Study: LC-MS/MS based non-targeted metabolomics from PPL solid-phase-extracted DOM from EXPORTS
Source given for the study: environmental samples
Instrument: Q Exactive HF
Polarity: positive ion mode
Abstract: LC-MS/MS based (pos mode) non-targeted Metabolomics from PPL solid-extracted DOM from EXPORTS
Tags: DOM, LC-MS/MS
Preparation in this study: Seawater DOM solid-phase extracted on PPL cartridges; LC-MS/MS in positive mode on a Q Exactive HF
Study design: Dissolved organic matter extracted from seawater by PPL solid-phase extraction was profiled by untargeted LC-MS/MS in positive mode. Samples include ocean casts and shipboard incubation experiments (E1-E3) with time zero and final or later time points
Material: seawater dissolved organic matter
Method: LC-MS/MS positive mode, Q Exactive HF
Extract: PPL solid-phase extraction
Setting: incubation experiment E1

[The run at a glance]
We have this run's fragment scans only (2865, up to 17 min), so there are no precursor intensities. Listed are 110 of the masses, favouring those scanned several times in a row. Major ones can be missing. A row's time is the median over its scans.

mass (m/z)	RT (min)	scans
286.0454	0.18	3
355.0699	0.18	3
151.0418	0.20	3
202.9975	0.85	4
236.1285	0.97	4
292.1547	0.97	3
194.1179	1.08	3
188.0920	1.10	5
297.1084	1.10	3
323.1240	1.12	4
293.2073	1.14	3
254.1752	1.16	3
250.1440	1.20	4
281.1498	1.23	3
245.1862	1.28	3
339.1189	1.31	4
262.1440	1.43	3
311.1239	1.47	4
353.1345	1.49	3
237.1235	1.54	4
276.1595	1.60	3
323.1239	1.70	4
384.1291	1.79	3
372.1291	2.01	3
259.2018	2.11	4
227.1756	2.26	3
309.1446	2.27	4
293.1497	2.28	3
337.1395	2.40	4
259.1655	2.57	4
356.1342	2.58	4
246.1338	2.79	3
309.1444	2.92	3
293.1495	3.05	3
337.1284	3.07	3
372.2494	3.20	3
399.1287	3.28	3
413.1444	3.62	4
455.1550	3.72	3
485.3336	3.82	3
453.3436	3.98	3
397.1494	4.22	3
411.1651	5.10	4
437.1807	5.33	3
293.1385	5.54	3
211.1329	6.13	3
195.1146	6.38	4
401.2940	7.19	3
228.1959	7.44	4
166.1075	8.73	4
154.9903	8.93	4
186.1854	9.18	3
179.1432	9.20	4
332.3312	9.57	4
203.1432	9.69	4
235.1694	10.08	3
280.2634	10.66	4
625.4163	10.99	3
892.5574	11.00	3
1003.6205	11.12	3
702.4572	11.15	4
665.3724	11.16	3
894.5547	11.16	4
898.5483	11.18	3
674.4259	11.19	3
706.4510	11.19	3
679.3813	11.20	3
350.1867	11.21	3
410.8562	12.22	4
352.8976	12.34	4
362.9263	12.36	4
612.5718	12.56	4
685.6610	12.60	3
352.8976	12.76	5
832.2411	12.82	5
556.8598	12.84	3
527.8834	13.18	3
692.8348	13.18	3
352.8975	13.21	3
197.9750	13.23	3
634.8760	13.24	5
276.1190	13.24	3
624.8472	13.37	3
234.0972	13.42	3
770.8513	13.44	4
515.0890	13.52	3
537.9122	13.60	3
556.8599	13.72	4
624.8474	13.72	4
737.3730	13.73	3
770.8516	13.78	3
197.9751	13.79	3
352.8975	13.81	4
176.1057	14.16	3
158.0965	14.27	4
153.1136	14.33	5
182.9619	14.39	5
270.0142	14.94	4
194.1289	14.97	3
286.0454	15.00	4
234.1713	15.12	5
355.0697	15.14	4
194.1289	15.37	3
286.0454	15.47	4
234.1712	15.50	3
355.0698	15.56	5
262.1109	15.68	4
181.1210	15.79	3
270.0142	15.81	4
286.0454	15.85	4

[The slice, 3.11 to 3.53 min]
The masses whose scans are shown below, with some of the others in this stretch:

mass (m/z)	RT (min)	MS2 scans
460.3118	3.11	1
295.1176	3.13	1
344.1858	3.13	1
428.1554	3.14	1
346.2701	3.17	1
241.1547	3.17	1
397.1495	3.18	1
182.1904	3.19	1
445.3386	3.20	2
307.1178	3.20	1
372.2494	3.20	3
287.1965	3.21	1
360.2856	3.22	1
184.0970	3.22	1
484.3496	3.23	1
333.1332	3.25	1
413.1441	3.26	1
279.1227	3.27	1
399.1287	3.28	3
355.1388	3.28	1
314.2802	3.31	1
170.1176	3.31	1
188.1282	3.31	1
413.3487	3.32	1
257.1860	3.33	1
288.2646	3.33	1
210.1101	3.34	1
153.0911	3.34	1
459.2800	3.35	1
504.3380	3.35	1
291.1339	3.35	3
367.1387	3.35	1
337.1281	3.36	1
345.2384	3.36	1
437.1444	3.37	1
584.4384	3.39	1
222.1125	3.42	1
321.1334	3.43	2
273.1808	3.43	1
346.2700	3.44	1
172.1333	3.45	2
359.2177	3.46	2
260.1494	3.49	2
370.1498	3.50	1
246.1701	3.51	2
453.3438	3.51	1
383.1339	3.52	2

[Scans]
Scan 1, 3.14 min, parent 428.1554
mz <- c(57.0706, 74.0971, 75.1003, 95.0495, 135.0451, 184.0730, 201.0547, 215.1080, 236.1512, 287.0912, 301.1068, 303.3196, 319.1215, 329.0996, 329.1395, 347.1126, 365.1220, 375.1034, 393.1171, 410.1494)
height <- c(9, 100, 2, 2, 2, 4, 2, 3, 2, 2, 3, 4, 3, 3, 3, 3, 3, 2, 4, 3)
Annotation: Best ion formula, uncertain: C19H26NO10+. This ion alone may not settle the call. Estimated probability 0.74.
Peak formulas, by exact mass:
57.0706 C4H9+

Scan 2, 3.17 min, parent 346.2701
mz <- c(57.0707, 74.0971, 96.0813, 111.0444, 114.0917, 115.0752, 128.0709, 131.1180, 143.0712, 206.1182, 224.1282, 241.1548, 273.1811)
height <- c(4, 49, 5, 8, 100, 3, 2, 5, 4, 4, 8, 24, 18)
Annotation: Best ion formula, uncertain: C17H36N3O4+. This ion alone may not settle the call. Estimated probability 0.75.
Peak formulas, by exact mass:
273.1811 C13H25N2O4+ loss of C4H11N
131.1180 C6H15N2O+
114.0917 C6H12NO+
111.0444 C6H7O2+
96.0813 C6H10N+
74.0971 C4H12N+

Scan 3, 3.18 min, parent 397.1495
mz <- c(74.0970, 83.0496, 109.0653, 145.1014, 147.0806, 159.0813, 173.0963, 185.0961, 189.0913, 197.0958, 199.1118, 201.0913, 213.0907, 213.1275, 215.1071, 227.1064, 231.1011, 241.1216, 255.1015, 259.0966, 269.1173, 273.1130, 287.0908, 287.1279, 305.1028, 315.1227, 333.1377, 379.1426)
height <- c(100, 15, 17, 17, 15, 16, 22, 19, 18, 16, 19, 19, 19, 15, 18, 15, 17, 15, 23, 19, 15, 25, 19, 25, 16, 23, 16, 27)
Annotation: C19H25O9+; most likely C19H24O9 as [M+H]+. No structure assigned. Estimated probability 0.89.
Peak formulas, by exact mass:
305.1028 C16H17O6+ loss of C3H8O3
287.1279 C17H19O4+
273.1130 C16H17O4+
269.1173 C17H17O3+
259.0966 C15H15O4+
255.1015 C16H15O3+
215.1071 C14H15O2+
213.1275 C15H17O+
213.0907 C14H13O2+
201.0913 C13H13O2+
199.1118 C14H15O+
197.0958 C14H13O+
189.0913 C12H13O2+
185.0961 C13H13O+
173.0963 C12H13O+
159.0813 C11H11O+
147.0806 C10H11O+
145.1014 C11H13+
109.0653 C7H9O+
83.0496 C5H7O+

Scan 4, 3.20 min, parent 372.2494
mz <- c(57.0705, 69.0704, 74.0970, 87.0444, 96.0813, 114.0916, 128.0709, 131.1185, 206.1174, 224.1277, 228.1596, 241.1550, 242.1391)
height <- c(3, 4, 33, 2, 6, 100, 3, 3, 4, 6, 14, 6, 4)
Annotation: C18H34N3O5+; most likely C18H33N3O5 as [M+H]+. No structure assigned. Estimated probability 0.71. Likely class: Fatty Acyls. A better scan would help confirm this.
Peak formulas, by exact mass:
242.1391 C12H20NO4+
241.1550 C12H21N2O3+
228.1596 C12H22NO3+
114.0916 C6H12NO+
96.0813 C6H10N+
74.0970 C4H12N+
69.0704 C5H9+

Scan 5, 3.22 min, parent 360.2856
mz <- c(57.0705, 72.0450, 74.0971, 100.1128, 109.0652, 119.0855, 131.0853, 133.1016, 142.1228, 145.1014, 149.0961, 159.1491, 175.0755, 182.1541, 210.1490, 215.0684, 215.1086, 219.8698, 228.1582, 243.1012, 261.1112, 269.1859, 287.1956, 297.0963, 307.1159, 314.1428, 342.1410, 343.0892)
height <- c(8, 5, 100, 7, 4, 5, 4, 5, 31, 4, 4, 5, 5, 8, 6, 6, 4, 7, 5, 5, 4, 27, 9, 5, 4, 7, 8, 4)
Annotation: C18H38N3O4+; most likely C18H34N2O4 as [M+NH4]+. No structure assigned. A better scan would help confirm this. Estimated probability 0.82.
Peak formulas, by exact mass:
182.1541 C11H20NO+
175.0755 C11H11O2+
159.1491 C8H19N2O+
149.0961 C10H13O+
145.1014 C11H13+
142.1228 C8H16NO+
133.1016 C10H13+
131.0853 C10H11+
119.0855 C9H11+
109.0652 C7H9O+
100.1128 C6H14N+
74.0971 C4H12N+
72.0450 C3H6NO+
57.0705 C4H9+

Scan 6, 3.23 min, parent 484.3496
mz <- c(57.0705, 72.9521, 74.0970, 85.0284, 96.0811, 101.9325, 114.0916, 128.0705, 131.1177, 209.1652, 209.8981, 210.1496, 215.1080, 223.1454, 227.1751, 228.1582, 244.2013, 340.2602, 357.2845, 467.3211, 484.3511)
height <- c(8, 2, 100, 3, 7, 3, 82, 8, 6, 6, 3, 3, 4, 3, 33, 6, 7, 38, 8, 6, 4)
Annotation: C24H46N5O5+; most likely C24H45N5O5 as [M+H]+. No structure assigned. A better scan would help confirm this. Estimated probability 0.87.
Peak formulas, by exact mass:
484.3511 C24H46N5O5+ (precursor)
340.2602 C18H34N3O3+
209.1652 C12H21N2O+
131.1177 C6H15N2O+
128.0705 C6H10NO2+
114.0916 C6H12NO+
96.0811 C6H10N+
74.0970 C4H12N+
57.0705 C4H9+
Ranked candidates for C24H45N5O5 [M+H]+:
15% NC(=O)CCCCCNC(=O)CCCCCNC(=O)CCCCCNC(=O)CCCCC(N)=O (in silico)
85% none of these

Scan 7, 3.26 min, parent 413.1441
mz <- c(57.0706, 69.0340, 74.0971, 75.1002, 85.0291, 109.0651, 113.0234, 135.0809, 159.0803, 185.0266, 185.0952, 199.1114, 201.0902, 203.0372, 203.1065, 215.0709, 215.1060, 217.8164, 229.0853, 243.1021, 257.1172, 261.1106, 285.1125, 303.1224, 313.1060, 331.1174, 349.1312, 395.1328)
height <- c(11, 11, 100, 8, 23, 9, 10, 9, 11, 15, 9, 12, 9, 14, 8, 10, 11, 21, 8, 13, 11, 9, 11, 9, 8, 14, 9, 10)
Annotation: Best ion formula, uncertain: C19H25O10+. Much of the strong signal is not assigned to this ion.

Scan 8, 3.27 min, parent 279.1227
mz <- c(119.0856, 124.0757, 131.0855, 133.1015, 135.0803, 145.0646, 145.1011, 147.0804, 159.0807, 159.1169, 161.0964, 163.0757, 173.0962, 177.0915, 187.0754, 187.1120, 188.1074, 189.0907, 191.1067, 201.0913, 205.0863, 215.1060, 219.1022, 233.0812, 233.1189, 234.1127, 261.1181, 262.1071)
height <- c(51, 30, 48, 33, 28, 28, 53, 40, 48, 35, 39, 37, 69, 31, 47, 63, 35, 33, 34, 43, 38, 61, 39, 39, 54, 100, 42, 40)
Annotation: Losses from the precursor: CH2O2 to 233.1189, C2H6O to 233.0812, C2H4O2 to 219.1022, C5H8O4 to 147.0804. Small ions: 173.0962 C12H13O+, 159.1169 C12H15+, 159.0807 C11H11O+, 133.1015 C10H13+, 131.0855 C10H11+, 124.0757 C7H10NO+, 119.0856 C9H11+.

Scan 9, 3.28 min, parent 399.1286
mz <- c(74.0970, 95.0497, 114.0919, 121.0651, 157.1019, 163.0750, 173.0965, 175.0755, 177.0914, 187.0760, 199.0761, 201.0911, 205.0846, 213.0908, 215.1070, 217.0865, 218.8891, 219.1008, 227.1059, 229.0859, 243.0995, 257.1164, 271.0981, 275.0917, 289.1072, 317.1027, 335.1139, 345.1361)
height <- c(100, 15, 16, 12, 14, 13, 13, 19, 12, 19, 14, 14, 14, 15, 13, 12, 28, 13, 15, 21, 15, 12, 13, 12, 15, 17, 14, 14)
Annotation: C18H23O10+; most likely C18H22O10 as [M+H]+. No structure assigned. Estimated probability 0.70.
Peak formulas, by exact mass:
335.1139 C17H19O7+ loss of CH2O2 + H2O
317.1027 C17H17O6+
289.1072 C16H17O5+
275.0917 C15H15O5+
271.0981 C16H15O4+
229.0859 C14H13O3+
217.0865 C13H13O3+
215.1070 C14H15O2+
213.0908 C14H13O2+
201.0911 C13H13O2+
199.0761 C13H11O2+
187.0760 C12H11O2+
177.0914 C11H13O2+
175.0755 C11H11O2+
173.0965 C12H13O+
163.0750 C10H11O2+
157.1019 C12H13+
121.0651 C8H9O+
95.0497 C6H7O+

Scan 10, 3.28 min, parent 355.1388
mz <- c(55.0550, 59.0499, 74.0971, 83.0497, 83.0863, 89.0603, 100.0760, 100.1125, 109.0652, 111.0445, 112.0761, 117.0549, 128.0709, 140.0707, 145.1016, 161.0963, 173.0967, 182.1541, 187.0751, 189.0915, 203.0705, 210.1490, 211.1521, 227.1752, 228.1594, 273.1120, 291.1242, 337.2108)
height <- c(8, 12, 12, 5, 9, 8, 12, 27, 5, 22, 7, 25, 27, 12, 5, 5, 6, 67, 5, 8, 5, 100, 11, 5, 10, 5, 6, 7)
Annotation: The ion is C17H23O8+. A better scan would help confirm this. Much of the strong signal is not assigned to this ion.

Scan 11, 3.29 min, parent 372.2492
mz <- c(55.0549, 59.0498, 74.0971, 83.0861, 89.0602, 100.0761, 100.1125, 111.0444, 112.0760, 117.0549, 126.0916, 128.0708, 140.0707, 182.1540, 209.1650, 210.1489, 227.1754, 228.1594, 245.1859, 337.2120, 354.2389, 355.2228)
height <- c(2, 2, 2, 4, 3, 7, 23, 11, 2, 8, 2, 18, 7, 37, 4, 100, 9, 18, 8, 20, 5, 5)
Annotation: C18H34N3O5+; most likely C18H33N3O5 as [M+H]+. No structure assigned. Estimated probability 0.76. Likely class: Fatty Acyls.
Peak formulas, by exact mass:
355.2228 C18H31N2O5+ loss of NH3
354.2389 C18H32N3O4+ loss of H2O
245.1859 C12H25N2O3+
228.1594 C12H22NO3+
227.1754 C12H23N2O2+
210.1489 C12H20NO2+
209.1650 C12H21N2O+
182.1540 C11H20NO+
140.0707 C7H10NO2+
128.0708 C6H10NO2+
117.0549 C5H9O3+
111.0444 C6H7O2+
100.1125 C6H14N+
100.0761 C5H10NO+
83.0861 C6H11+

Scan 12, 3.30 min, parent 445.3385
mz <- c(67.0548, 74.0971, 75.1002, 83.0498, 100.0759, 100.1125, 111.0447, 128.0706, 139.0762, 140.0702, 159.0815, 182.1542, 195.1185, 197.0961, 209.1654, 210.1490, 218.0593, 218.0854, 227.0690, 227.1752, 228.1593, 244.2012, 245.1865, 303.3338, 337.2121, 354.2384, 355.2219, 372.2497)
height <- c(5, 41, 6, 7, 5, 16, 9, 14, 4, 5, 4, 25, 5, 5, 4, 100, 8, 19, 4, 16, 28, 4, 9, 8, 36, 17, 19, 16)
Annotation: Small ions: 128.0706 C6H10NO2+, 111.0447 C6H7O2+, 100.1125 C6H14N+, 83.0498 C5H7O+, 74.0971 C4H12N+.

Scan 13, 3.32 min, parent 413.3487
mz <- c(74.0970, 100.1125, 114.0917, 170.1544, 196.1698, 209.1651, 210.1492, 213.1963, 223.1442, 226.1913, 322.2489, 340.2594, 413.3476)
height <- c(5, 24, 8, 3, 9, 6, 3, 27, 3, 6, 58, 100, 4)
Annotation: Best ion formula, uncertain: C22H45N4O3+.

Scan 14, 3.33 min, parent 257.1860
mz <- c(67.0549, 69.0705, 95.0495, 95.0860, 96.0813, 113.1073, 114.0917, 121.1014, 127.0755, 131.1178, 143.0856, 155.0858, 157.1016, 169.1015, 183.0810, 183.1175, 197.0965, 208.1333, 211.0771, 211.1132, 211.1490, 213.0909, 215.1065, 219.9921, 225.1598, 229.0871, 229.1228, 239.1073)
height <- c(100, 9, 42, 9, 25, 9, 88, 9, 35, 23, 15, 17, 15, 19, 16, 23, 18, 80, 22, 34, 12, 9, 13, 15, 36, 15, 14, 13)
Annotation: C13H25N2O3+; most likely C13H24N2O3 as [M+H]+. No structure assigned. Estimated probability 0.83.
Peak formulas, by exact mass:
225.1598 C12H21N2O2+ loss of CH4O
208.1333 C12H18NO2+
157.1016 C12H13+
143.0856 C11H11+
131.1178 C6H15N2O+
127.0755 C7H11O2+
121.1014 C9H13+
114.0917 C6H12NO+
113.1073 C6H13N2+
96.0813 C6H10N+
95.0860 C7H11+
95.0495 C6H7O+
69.0705 C5H9+
67.0549 C5H7+

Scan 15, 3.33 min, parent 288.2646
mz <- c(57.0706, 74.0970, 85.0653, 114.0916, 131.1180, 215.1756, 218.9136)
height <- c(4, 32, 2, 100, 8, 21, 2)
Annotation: Formula candidates: C15H34N3O2+ 0.78. The first would be C15H33N3O2 as [M+H]+. If C15H34N3O2+: fragment formulas: 215.1756 C11H23N2O2+, 131.1180 C6H15N2O+, 114.0916 C6H12NO+, 74.0970 C4H12N+, 57.0706 C4H9+.

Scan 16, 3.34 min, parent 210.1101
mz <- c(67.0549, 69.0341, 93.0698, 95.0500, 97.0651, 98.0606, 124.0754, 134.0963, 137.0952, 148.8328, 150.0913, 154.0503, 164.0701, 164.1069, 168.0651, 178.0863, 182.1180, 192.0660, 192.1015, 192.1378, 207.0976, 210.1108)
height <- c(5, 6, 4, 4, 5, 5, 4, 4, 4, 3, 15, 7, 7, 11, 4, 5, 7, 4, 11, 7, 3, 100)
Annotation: The ion is C9H17NNaO3+. This ion alone may not settle the call.

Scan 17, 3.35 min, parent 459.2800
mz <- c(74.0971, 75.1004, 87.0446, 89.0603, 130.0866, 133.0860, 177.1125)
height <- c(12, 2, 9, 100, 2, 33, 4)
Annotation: [M+H]+ of C20H42O11, probably decaethylene glycol, OCCOCCOCCOCCOCCOCCOCCOCCOCCOCCO. Estimated probability 0.89. Likely class: Organooxygen compounds.
Peak formulas, by exact mass:
177.1125 C8H17O4+ (*CCOCCOCCOCCO)
133.0860 C6H13O3+ (*CCOCCOCCO)
89.0603 C4H9O2+ (*CCOCCO)
87.0446 C4H7O2+
Ranked candidates for C20H42O11 [M+H]+:
89% decaethylene glycol, OCCOCCOCCOCCOCCOCCOCCOCCOCCOCCO
11% none of these

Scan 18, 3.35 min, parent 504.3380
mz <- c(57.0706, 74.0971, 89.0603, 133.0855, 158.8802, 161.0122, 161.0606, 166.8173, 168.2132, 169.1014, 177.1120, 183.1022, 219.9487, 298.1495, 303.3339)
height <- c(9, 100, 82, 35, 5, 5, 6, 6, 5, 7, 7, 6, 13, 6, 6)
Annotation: The ion is C22H50NO11+. Estimated probability 0.95. Likely class: Organooxygen compounds. A better scan would help confirm this.
Peak formulas, by exact mass:
183.1022 C10H15O3+
177.1120 C8H17O4+
169.1014 C13H13+
161.0606 C10H9O2+
133.0855 C6H13O3+
89.0603 C4H9O2+
57.0706 C4H9+

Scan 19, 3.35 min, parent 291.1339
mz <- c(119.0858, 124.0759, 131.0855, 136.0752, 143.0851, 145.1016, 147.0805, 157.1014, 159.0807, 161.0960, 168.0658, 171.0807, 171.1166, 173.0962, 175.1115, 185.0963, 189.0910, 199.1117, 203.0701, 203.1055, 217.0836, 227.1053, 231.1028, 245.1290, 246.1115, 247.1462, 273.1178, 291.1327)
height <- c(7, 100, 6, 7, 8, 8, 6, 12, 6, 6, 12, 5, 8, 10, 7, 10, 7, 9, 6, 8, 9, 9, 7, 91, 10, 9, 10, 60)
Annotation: Formula candidates: C15H19N2O4+ 0.92. The first would be C15H18N2O4 as [M+H]+. If C15H19N2O4+: assigned product ions: 245.1290 C14H17N2O2+, 231.1028 C14H15O3+, 203.0701 C12H11O3+, 199.1117 C14H15O+, 189.0910 C12H13O2+, 185.0963 C13H13O+, 175.1115 C12H15O+, 173.0962 C12H13O+, 171.1166 C13H15+, 171.0807 C12H11O+, 168.0658 C8H10NO3+, 161.0960 C11H13O+, 159.0807 C11H11O+, 157.1014 C12H13+, 147.0805 C10H11O+, 145.1016 C11H13+, 143.0851 C11H11+, 136.0752 C8H10NO+, 131.0855 C10H11+, 124.0759 C7H10NO+, 119.0858 C9H11+. Losses from the precursor: CH2O2 to 245.1290.

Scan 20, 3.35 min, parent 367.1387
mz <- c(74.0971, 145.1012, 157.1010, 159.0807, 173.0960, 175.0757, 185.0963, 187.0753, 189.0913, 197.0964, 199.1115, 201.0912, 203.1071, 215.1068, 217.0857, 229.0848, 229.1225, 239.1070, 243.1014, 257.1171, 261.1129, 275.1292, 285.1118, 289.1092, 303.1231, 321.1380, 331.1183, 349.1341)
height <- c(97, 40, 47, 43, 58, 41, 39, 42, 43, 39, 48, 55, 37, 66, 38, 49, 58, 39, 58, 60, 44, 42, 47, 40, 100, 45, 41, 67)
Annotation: C18H23O8+; most likely C18H22O8 as [M+H]+. No structure assigned. Estimated probability 0.94.
Peak formulas, by exact mass:
331.1183 C18H19O6+ loss of 2 H2O
303.1231 C17H19O5+ loss of CH2O2 + H2O
275.1292 C16H19O4+ loss of C2H4O4
261.1129 C15H17O4+
257.1171 C16H17O3+
239.1070 C16H15O2+
229.1225 C15H17O2+
217.0857 C13H13O3+
215.1068 C14H15O2+
203.1071 C13H15O2+
201.0912 C13H13O2+
199.1115 C14H15O+
197.0964 C14H13O+
189.0913 C12H13O2+
187.0753 C12H11O2+
185.0963 C13H13O+
175.0757 C11H11O2+
173.0960 C12H13O+
159.0807 C11H11O+
157.1010 C12H13+
145.1012 C11H13+

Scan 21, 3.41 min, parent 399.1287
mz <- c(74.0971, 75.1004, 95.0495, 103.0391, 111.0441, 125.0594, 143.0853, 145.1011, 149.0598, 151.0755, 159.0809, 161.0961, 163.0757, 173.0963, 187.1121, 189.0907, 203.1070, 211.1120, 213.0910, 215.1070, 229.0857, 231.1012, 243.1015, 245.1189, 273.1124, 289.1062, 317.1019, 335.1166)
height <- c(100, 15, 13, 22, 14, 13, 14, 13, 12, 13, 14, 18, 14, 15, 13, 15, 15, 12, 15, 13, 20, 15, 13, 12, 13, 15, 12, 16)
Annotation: Best ion formula, uncertain: C18H23O10+. A better scan would help confirm this. Estimated probability 0.87.
Peak formulas, by exact mass:
273.1124 C16H17O4+
245.1189 C15H17O3+
243.1015 C15H15O3+
229.0857 C14H13O3+
215.1070 C14H15O2+
213.0910 C14H13O2+
211.1120 C15H15O+
203.1070 C13H15O2+
189.0907 C12H13O2+
187.1121 C13H15O+
173.0963 C12H13O+
163.0757 C10H11O2+
161.0961 C11H13O+
159.0809 C11H11O+
151.0755 C9H11O2+
149.0598 C9H9O2+
145.1011 C11H13+
143.0853 C11H11+
125.0594 C7H9O2+
111.0441 C6H7O2+
103.0391 C4H7O3+
95.0495 C6H7O+

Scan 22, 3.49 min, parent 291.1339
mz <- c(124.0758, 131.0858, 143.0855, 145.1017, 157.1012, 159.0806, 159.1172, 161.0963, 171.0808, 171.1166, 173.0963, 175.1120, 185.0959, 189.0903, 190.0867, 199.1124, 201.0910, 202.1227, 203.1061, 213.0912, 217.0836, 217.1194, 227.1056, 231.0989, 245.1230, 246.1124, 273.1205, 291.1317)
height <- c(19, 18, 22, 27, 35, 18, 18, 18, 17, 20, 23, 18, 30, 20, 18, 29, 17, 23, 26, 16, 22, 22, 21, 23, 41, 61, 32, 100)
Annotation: Losses from the precursor: CH3NO to 246.1124. Small ions: 173.0963 C12H13O+, 161.0963 C11H13O+, 159.1172 C12H15+, 159.0806 C11H11O+, 157.1012 C12H13+, 145.1017 C11H13+, 143.0855 C11H11+, 131.0858 C10H11+, 124.0758 C7H10NO+.

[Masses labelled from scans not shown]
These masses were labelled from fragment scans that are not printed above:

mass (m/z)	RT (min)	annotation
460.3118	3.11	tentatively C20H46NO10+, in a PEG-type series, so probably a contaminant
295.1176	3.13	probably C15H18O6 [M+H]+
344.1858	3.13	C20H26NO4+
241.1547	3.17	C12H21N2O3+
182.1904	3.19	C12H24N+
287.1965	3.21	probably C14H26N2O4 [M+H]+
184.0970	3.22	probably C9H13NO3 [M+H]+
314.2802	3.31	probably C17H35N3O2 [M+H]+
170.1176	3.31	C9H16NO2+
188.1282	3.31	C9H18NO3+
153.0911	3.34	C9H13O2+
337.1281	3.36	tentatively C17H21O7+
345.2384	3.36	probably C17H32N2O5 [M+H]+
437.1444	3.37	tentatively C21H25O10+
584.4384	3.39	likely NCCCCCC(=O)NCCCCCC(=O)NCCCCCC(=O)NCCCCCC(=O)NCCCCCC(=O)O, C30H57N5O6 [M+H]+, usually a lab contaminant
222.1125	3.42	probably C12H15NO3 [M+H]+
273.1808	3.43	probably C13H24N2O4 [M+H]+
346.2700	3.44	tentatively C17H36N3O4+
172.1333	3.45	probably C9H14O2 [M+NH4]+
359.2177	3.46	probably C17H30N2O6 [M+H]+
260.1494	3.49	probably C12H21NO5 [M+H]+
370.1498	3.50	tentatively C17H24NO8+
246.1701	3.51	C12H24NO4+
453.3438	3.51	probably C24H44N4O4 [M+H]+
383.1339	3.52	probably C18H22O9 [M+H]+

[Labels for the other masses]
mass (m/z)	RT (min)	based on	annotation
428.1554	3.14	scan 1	tentatively C19H26NO10+
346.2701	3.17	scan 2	tentatively C17H36N3O4+
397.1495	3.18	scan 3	probably C19H24O9 [M+H]+
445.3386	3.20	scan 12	unlabelled
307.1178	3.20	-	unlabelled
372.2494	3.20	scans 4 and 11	probably C18H33N3O5 [M+H]+
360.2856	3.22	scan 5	probably C18H34N2O4 [M+NH4]+
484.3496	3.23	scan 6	probably C24H45N5O5 [M+H]+
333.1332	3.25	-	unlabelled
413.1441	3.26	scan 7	tentatively C19H25O10+ (the spectrum may be mixed)
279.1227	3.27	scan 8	unlabelled
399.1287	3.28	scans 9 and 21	probably C18H22O10 [M+H]+
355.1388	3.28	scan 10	probably C17H23O8+ (the spectrum may be mixed)
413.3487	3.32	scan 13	tentatively C22H45N4O3+
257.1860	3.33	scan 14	probably C13H24N2O3 [M+H]+
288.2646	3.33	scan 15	unlabelled
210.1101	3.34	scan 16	probably C9H17NNaO3+
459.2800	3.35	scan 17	likely decaethylene glycol, C20H42O11 [M+H]+, usually a lab contaminant
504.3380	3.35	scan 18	probably C22H50NO11+, in a PEG-type series, so probably a contaminant
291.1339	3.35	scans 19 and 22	unlabelled
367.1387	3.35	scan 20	probably C18H22O8 [M+H]+
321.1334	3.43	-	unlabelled